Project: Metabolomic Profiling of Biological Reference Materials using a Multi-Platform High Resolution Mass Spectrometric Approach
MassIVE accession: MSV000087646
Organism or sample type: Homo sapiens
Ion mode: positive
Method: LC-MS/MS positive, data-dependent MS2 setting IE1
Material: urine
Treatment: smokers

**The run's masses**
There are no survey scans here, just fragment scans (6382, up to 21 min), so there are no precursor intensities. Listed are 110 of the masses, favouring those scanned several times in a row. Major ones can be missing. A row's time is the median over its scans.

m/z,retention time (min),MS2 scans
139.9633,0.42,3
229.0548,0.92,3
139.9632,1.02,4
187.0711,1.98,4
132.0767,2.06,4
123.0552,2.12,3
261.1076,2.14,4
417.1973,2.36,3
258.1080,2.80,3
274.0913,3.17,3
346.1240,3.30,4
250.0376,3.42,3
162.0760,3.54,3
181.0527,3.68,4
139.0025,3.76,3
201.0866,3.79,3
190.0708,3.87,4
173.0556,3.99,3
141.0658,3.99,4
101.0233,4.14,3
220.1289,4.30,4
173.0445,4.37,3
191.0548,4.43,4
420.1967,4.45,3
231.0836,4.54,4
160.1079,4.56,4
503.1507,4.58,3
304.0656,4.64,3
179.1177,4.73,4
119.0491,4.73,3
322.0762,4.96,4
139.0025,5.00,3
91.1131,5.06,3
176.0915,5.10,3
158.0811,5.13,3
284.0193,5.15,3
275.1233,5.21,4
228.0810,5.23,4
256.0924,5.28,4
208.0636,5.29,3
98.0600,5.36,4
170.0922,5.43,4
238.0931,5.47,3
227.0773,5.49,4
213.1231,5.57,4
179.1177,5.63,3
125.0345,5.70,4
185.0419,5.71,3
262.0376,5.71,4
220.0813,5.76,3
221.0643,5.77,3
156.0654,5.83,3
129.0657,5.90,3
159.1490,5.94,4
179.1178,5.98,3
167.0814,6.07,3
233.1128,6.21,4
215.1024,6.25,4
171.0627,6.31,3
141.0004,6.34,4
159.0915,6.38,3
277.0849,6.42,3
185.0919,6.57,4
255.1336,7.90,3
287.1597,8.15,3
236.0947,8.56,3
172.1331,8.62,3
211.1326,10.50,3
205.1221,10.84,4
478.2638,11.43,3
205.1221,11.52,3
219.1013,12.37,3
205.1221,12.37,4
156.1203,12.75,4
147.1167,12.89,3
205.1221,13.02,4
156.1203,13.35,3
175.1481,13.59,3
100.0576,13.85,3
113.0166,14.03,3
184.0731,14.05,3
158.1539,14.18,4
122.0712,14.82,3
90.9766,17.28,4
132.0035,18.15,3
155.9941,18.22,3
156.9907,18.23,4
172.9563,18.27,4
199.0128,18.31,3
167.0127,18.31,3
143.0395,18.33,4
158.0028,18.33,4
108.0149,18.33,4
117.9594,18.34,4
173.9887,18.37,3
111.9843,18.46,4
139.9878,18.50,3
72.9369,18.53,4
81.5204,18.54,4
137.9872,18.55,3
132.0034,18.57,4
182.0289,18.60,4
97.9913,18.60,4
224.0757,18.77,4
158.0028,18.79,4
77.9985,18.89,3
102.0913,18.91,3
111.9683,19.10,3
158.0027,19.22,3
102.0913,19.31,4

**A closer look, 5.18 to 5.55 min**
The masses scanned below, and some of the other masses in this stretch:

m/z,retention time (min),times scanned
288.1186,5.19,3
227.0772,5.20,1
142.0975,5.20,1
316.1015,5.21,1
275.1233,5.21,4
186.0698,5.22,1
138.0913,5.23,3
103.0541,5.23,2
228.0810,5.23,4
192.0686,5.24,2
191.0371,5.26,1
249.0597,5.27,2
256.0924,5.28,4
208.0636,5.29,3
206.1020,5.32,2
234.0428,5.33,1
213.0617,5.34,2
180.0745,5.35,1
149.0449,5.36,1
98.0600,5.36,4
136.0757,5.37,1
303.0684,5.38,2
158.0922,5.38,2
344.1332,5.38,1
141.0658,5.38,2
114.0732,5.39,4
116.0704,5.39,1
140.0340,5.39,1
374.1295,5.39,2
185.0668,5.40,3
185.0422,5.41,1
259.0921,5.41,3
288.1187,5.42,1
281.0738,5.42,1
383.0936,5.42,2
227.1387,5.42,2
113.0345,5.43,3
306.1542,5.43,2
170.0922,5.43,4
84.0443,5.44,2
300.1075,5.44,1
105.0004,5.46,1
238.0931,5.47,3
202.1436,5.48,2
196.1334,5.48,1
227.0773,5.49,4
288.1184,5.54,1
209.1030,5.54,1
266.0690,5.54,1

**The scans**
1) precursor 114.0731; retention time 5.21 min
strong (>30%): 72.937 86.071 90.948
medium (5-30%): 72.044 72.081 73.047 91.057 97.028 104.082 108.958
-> Unknown.

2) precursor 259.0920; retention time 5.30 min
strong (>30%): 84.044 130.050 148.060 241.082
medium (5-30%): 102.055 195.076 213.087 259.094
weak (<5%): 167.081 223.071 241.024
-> [M+H-H2O]+ of C10H16N2O7; a weak lead is Glu-glu, NC(CCC(=O)O)C(=O)NC(CCC(=O)O)C(=O)O or something close to it. Class: Carboxylic acids and derivatives.
Annotated peaks:
84.044 C4H6NO+
102.055 C4H8NO2+
130.050 C5H8NO3+
148.060 C5H10NO4+
167.081 C8H11N2O2+ loss of C2H4O4
195.076 C9H11N2O3+ loss of CH2O2 + H2O
213.087 C9H13N2O4+ loss of CH2O2
223.071 C10H11N2O4+ loss of 2 H2O
241.082 C10H13N2O5+ loss of H2O
259.094 precursor

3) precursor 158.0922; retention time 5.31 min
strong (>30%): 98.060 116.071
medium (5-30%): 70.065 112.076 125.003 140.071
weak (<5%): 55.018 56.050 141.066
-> Ion formula C6H12N3O2+; adduct and structure open.
Annotated peaks:
55.018 C3H3O+
56.050 C3H6N+
70.065 C4H8N+ loss of C2H4N2O2
98.060 C5H8NO+ loss of CH4N2O
116.071 C5H10NO2+ loss of CH2N2

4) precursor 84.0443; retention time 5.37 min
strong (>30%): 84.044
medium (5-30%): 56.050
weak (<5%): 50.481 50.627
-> Likely formula C4H5NO ([M+H]+, ion C4H6NO+). A better scan would help confirm this.
Annotated peaks:
56.050 C3H6N+ loss of CO
84.044 precursor

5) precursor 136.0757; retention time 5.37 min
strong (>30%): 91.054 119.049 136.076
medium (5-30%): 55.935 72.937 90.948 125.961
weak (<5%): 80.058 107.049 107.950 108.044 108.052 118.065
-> Ion formula C8H10NO+; adduct and structure open.
Annotated peaks:
91.054 C7H7+ loss of CH3NO
108.044 C6H6NO+ loss of C2H4
118.065 C8H8N+ loss of H2O
119.049 C8H7O+ loss of NH3
136.076 precursor

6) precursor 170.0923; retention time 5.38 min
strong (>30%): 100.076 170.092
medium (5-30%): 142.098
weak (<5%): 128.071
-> Likely formula C7H11N3O2 ([M+H]+, ion C7H12N3O2+).
Annotated peaks:
100.076 C5H10NO+ loss of C2H2N2O
142.098 C6H12N3O+ loss of CO
170.092 precursor

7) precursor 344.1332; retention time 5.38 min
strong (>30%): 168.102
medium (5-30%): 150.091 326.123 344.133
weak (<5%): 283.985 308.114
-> Ion formula C15H22NO8+; adduct and structure open. Class: Organooxygen compounds.
Annotated peaks:
150.091 C9H12NO+
168.102 C9H14NO2+
326.123 C15H20NO7+ loss of H2O
344.133 precursor

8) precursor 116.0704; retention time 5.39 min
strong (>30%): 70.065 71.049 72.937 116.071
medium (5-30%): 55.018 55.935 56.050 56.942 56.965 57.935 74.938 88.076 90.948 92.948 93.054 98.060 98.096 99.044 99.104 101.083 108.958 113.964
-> Ion formula C5H10NO2+; adduct and structure open. Class: Carboxylic acids and derivatives.
Annotated peaks:
55.018 C3H3O+ loss of C2H7NO
56.050 C3H6N+ loss of C2H4O2
70.065 C4H8N+ loss of CH2O2
71.049 C4H7O+ loss of CH3NO
88.076 C4H10NO+ loss of CO
98.060 C5H8NO+ loss of H2O
99.044 C5H7O2+ loss of NH3
116.071 precursor
Chance of each structure for C5H9NO2 [M+H]+:
Proline, O=C(O)C1CCCN1: 0.39
something else: 0.61

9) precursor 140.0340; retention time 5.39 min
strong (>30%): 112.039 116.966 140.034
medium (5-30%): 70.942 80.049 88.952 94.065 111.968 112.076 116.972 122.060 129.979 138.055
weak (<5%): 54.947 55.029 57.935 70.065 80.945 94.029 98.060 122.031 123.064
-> Likely formula C6H5NO3 ([M+H]+, ion C6H6NO3+).

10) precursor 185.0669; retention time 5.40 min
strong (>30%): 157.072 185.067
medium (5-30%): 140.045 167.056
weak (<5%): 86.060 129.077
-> Ion formula C6H9N4O3+; adduct and structure open. Class: Diazines. May be an in-source fragment.
Annotated peaks:
129.077 C4H9N4O+ loss of C2O2
140.045 C5H6N3O2+ loss of CH3NO
157.072 C5H9N4O2+ loss of CO
167.056 C6H7N4O2+ loss of H2O
185.067 precursor

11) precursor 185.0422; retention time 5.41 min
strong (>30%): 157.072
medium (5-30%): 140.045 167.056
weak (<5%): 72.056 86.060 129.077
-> Small ions: 140.045 C5H6N3O2+.

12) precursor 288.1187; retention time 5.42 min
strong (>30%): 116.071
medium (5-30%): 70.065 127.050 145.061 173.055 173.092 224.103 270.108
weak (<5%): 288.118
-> Likely formula C11H17N3O6 ([M+H]+, ion C11H18N3O6+).
Annotated peaks:
70.065 C4H8N+
116.071 C5H10NO2+
127.050 C5H7N2O2+
145.061 C5H9N2O3+
173.055 C6H9N2O4+
173.092 C7H13N2O3+
224.103 C10H14N3O3+ loss of CH2O2 + H2O
270.108 C11H16N3O5+ loss of H2O
288.118 precursor
Chance of each structure for C11H17N3O6 [M+H]+:
Asp-Gly-Pro, NC(CC(=O)O)C(=O)NCC(=O)N1CCCC1C(=O)O: 0.27
NC(CC(=O)NCC(=O)N1CCCC1C(=O)O)C(=O)O (in silico): 0.09
something else: 0.64

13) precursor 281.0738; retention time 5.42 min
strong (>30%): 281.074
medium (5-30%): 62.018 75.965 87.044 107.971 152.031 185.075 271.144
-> Tentative composition C10H14N2NaO6+. This ion alone may not settle the call.

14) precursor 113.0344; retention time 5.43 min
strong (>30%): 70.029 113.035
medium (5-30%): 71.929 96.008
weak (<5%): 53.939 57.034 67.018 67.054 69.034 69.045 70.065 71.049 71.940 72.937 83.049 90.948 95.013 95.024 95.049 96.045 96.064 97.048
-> Likely formula C4H4N2O2 ([M+H]+, ion C4H5N2O2+).
Annotated peaks:
57.034 C3H5O+ loss of CN2O
69.045 C3H5N2+ loss of CO2
70.029 C3H4NO+ loss of HNCO
95.024 C4H3N2O+ loss of H2O
96.008 C4H2NO2+ loss of NH3
113.035 precursor
Chance of each structure for C4H4N2O2 [M+H]+:
Uracil, O=c1cc[nH]c(=O)[nH]1: 0.48
something else: 0.52

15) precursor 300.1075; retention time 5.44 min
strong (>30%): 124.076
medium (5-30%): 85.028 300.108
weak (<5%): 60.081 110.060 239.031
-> Likely formula C13H17NO7 ([M+H]+, ion C13H18NO7+). Class: Organooxygen compounds.
Annotated peaks:
60.081 C3H10N+
85.028 C4H5O2+
110.060 C6H8NO+
124.076 C7H10NO+
300.108 precursor

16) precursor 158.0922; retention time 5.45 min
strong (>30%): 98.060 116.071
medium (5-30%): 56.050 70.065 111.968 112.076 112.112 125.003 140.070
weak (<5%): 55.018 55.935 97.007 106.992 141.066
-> Ion formula C6H12N3O2+; adduct and structure open.
Annotated peaks:
55.018 C3H3O+
56.050 C3H6N+
70.065 C4H8N+ loss of C2H4N2O2
98.060 C5H8NO+ loss of CH4N2O
116.071 C5H10NO2+ loss of CH2N2

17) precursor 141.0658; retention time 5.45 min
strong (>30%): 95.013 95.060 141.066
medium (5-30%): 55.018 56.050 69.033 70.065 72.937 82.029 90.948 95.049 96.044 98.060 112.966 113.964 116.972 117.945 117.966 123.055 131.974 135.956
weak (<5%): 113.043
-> Likely formula C6H8N2O2 ([M+H]+, ion C6H9N2O2+).
Annotated peaks:
55.018 C3H3O+ loss of C3H6N2O
56.050 C3H6N+ loss of C3H3NO2
69.033 C4H5O+ loss of C2H4N2O
70.065 C4H8N+ loss of C2HNO2
82.029 C4H4NO+ loss of C2H5NO
95.013 C5H3O2+ loss of CH6N2
95.060 C5H7N2+ loss of CH2O2
96.044 C5H6NO+ loss of CH3NO
98.060 C5H8NO+ loss of HNCO
123.055 C6H7N2O+ loss of H2O
141.066 precursor

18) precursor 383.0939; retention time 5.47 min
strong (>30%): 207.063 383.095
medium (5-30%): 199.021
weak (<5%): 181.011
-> Tentative composition C15H20NaO10+.
Annotated peaks:
181.011 C6H6NaO5+
199.021 C6H8NaO6+
207.063 C9H12NaO4+
383.095 precursor

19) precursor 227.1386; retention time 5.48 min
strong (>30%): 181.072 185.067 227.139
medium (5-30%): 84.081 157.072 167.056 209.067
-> Tentative composition C11H19N2O3+.

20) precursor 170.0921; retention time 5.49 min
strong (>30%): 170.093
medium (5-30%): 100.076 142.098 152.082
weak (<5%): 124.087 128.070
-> Likely formula C7H11N3O2 ([M+H]+, ion C7H12N3O2+).
Annotated peaks:
100.076 C5H10NO+ loss of C2H2N2O
142.098 C6H12N3O+ loss of CO
152.082 C7H10N3O+ loss of H2O
170.093 precursor

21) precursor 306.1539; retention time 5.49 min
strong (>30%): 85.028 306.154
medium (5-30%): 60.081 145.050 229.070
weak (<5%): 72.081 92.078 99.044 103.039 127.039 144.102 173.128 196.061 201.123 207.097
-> Likely the lipid CAR 6:1;O3 (C13H23NO7, [M+H]+).
Annotated peaks:
60.081 C3H10N+
72.081 C4H10N+
85.028 C4H5O2+
103.039 C4H7O3+
127.039 C6H7O3+
144.102 C7H14NO2+
145.050 C6H9O4+
229.070 C10H13O6+
306.154 precursor

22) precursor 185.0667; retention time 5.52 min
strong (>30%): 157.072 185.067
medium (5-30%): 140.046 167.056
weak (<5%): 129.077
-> Ion formula C6H9N4O3+; adduct and structure open. Class: Diazines. May be an in-source fragment.
Annotated peaks:
129.077 C4H9N4O+ loss of C2O2
140.046 C5H6N3O2+ loss of CH3NO
157.072 C5H9N4O2+ loss of CO
167.056 C6H7N4O2+ loss of H2O
185.067 precursor

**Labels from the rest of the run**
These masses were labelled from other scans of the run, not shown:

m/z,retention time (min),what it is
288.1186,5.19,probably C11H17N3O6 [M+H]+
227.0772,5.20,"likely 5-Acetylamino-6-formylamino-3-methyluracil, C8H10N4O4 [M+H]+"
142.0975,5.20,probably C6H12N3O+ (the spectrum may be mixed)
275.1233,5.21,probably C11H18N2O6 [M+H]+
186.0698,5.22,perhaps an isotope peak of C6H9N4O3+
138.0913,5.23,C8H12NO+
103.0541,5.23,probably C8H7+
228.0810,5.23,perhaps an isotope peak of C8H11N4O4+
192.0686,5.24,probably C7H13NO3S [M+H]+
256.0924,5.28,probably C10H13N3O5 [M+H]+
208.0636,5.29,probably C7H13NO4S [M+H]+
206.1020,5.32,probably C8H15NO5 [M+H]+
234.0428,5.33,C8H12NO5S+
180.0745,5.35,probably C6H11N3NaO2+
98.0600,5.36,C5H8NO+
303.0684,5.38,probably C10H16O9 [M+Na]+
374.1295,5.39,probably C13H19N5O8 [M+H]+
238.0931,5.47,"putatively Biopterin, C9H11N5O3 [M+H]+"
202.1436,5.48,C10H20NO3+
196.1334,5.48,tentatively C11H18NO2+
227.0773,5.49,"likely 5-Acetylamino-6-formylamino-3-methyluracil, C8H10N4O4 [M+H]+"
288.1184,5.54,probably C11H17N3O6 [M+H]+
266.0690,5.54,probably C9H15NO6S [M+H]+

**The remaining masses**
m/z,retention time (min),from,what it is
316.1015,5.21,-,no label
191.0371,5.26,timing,probably [M+H-NH3]+ of the molecule that gives 208.0636 (C7H13NO4S)
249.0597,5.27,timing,probably [M+Na]+ of the molecule that gives 227.0772 (likely 5-Acetylamino-6-formylamino-3-methyluracil)
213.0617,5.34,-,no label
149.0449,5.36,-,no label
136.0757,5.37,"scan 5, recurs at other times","C8H10NO+ (perhaps background, or a peak's tail)"
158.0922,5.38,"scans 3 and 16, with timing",probably [M+NH4]+ of the molecule that gives 141.0658 (C6H8N2O2)
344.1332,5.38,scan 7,C15H22NO8+
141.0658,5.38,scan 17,probably C6H8N2O2 [M+H]+
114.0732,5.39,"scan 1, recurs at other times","no label (perhaps background, or a peak's tail)"
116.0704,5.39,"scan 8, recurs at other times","C5H10NO2+ (perhaps background, or a peak's tail)"
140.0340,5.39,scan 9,probably C6H5NO3 [M+H]+
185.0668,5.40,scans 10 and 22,C6H9N4O3+
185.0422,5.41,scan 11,no label
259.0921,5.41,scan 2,"tentatively Glu-glu or an isomer, C10H16N2O7 [M+H-H2O]+"
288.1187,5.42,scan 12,probably C11H17N3O6 [M+H]+
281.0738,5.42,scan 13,tentatively C10H14N2NaO6+
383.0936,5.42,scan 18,tentatively C15H20NaO10+
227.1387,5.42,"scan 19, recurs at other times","tentatively C11H19N2O3+ (perhaps background, or a peak's tail)"
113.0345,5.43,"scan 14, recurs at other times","probably C4H4N2O2 [M+H]+ (perhaps background, or a peak's tail)"
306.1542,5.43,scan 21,"likely CAR 6:1;O3, C13H23NO7 [M+H]+"
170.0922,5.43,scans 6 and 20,probably C7H11N3O2 [M+H]+
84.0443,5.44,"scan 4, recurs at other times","probably C4H5NO [M+H]+ (perhaps background, or a peak's tail)"
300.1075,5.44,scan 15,probably C13H17NO7 [M+H]+
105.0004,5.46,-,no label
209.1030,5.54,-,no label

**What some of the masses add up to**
- At 5.20 min, 2 masses probably come from one molecule, likely 5-Acetylamino-6-formylamino-3-methyluracil (C8H10N4O4): 227.0772 [M+H]+ and 249.0597 [M+Na]+.
- At 5.29 min, 2 masses probably come from one molecule, C7H13NO4S: 208.0636 [M+H]+ and 191.0371 [M+H-NH3]+.
- At 5.38 min, 2 masses probably come from one molecule, C6H8N2O2: 141.0658 [M+H]+ and 158.0922 [M+NH4]+.